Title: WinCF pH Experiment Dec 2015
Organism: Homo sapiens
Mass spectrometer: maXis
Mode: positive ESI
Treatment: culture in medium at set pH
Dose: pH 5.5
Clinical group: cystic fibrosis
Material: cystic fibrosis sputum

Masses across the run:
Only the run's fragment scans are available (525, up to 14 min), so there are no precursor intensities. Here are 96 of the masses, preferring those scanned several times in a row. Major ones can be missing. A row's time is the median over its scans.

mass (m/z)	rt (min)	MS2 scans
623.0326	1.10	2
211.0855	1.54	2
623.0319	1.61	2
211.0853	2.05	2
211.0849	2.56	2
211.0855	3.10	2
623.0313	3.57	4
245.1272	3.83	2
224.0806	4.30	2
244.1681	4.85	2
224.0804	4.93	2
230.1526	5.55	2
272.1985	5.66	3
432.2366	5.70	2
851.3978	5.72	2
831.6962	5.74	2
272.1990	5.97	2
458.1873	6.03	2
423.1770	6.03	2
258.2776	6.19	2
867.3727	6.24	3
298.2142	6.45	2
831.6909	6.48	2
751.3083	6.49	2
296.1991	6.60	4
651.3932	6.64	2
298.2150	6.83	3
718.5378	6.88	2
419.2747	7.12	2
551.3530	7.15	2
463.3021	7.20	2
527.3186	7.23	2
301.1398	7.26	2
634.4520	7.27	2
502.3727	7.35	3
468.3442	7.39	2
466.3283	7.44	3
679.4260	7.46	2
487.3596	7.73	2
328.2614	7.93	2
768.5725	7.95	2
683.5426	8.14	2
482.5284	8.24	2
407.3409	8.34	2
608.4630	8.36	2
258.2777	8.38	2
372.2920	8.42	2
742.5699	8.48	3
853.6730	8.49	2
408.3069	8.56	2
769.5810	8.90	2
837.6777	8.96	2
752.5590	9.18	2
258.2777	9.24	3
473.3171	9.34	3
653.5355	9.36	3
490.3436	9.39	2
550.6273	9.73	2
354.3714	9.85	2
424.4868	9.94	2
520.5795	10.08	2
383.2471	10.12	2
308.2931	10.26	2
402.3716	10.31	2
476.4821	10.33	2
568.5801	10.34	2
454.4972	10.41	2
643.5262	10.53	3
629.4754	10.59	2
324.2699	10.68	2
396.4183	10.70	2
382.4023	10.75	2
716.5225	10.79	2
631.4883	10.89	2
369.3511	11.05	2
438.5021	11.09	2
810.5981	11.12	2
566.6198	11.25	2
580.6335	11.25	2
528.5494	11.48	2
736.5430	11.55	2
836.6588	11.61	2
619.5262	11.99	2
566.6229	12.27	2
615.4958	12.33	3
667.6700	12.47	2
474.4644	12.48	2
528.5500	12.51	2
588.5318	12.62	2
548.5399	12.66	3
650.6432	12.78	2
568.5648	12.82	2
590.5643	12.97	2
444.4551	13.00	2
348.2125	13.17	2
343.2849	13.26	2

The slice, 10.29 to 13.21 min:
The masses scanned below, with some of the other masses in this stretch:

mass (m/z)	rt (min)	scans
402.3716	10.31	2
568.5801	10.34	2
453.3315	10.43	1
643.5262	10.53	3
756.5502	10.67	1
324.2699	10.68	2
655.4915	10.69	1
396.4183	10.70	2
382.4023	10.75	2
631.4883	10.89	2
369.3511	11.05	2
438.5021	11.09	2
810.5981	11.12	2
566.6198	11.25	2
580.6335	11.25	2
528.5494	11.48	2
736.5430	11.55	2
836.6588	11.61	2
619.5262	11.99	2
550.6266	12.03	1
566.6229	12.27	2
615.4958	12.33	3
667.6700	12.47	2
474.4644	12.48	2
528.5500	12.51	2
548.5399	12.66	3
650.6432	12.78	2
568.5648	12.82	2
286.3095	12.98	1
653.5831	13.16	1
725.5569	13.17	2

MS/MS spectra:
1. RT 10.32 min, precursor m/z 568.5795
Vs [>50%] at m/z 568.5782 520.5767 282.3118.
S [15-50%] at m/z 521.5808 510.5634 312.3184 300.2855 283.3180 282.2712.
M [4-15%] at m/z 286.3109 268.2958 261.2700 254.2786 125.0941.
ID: Neutral losses: CH4S to 520.5767.

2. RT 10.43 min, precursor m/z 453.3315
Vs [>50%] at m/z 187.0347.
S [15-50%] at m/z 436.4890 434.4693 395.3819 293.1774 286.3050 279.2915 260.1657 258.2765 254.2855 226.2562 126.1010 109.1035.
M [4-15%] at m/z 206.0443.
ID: Tentative composition C30H45O3+. A better scan would help confirm this. Some main peaks are unassigned, so the spectrum may be mixed.

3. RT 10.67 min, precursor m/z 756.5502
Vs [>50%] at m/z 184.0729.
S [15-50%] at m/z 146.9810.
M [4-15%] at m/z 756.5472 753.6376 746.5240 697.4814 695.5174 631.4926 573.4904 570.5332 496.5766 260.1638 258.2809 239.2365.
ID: C42H79NO8P+; most likely C42H78NO8P as [M+H]+. No structure assigned.
Annotated peaks: 184.0729 C5H15NO4P+ | 239.2365 C16H31O+ | 260.1638 C16H22NO2+ | 697.4814 C39H70O8P+ (C3H9N lost) | 756.5472 C42H79NO8P+ precursor

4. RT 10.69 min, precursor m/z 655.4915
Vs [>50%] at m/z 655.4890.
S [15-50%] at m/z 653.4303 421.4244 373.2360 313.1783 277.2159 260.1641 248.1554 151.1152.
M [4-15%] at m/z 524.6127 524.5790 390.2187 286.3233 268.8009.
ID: Unknown.

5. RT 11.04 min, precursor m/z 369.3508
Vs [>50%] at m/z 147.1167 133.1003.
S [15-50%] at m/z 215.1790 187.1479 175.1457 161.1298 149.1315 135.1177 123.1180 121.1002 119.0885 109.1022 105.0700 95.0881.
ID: [M+H-2H2O]+ of C27H48O2; a weak lead is 5beta-cholestane-3alpha,7alpha-diol, CC(C)CCCC(C)C1CCC2C3C(O)CC4CC(O)CCC4(C)C3CCC12C or something close to it.

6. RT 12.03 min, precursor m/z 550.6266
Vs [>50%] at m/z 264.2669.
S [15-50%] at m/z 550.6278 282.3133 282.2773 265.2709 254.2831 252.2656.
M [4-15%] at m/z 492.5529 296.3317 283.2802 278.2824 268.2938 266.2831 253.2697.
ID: Tentative composition C38H80N+.

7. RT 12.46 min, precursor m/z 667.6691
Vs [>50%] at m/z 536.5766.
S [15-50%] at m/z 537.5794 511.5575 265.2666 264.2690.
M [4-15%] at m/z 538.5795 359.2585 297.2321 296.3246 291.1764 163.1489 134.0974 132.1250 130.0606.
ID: Ranked ion formulas (unconfirmed): C42H87N2O3+ 0.16.

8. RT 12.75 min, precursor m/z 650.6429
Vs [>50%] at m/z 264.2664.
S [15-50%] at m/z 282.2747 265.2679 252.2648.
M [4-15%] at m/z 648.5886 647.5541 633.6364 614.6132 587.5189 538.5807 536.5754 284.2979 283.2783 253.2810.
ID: C42H84NO3+; most likely C42H83NO3 as [M+H]+. No structure assigned.
Annotated peaks: 264.2664 C18H34N+ | 536.5754 C36H74NO+ (C6H10O2 lost)

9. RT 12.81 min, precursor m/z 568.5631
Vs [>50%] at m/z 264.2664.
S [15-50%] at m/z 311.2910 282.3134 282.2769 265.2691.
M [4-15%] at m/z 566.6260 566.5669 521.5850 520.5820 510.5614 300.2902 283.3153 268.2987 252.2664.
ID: Probably Cer 36:0;O2, C36H73NO3, as [M+H]+.
Annotated peaks: 252.2664 C17H34N+ | 264.2664 C18H34N+ | 268.2987 C18H38N+ | 282.2769 C18H36NO+ | 282.3134 C19H40N+ | 300.2902 C18H38NO2+ | 311.2910 C20H39O2+ | 510.5614 C34H72NO+ (C2H2O2 lost)

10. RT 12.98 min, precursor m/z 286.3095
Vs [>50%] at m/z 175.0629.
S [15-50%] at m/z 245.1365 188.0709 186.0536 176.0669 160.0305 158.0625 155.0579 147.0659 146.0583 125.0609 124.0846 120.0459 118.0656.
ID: Unknown.

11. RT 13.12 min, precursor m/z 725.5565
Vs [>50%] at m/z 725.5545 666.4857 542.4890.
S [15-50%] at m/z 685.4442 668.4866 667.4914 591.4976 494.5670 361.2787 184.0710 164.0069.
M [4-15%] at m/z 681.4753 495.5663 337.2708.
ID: A weak lead: SM 36:4;O2, C41H77N2O6P, [M+H]+.
Annotated peaks: 494.5670 C34H72N+ | 542.4890 C36H64NO2+ (C5H14NO4P lost) | 666.4857 C38H69NO6P+ (C3H9N lost) | 668.4866 C37H69N2O6P+• | 725.5545 C41H78N2O6P+ precursor

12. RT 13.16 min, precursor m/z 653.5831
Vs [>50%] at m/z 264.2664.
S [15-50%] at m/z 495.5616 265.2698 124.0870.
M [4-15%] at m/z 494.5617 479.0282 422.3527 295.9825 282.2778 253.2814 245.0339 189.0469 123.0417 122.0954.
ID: Tentative composition C42H78NaO3+. Another ion of the same compound would help confirm this. Some main peaks are unassigned, so the spectrum may be mixed.

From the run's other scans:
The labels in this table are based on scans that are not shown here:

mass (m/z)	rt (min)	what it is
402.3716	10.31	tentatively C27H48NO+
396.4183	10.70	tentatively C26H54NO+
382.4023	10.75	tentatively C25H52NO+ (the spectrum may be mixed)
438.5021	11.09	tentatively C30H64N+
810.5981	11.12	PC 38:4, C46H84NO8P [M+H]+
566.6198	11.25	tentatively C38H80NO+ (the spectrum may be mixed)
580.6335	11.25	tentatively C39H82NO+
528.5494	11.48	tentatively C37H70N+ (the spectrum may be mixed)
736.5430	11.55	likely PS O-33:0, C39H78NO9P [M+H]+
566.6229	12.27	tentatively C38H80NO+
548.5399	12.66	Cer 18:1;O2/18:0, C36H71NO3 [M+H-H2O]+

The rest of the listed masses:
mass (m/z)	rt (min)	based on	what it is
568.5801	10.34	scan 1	no label
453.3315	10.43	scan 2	tentatively C30H45O3+ (the spectrum may be mixed)
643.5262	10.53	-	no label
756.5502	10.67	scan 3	probably C42H78NO8P [M+H]+
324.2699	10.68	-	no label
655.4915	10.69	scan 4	no label
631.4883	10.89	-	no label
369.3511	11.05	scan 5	tentatively 5beta-cholestane-3alpha,7alpha-diol or an isomer, C27H48O2 [M+H-2H2O]+
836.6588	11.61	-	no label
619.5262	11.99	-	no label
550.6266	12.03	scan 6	tentatively C38H80N+
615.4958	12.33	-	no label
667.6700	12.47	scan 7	no label
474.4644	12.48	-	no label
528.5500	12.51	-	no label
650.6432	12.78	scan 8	probably C42H83NO3 [M+H]+
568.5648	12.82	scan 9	likely Cer 36:0;O2, C36H73NO3 [M+H]+
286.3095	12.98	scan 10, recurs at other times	no label (perhaps background, or a peak's tail)
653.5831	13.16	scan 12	tentatively C42H78NaO3+ (the spectrum may be mixed)
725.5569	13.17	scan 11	tentatively SM 36:4;O2, C41H77N2O6P [M+H]+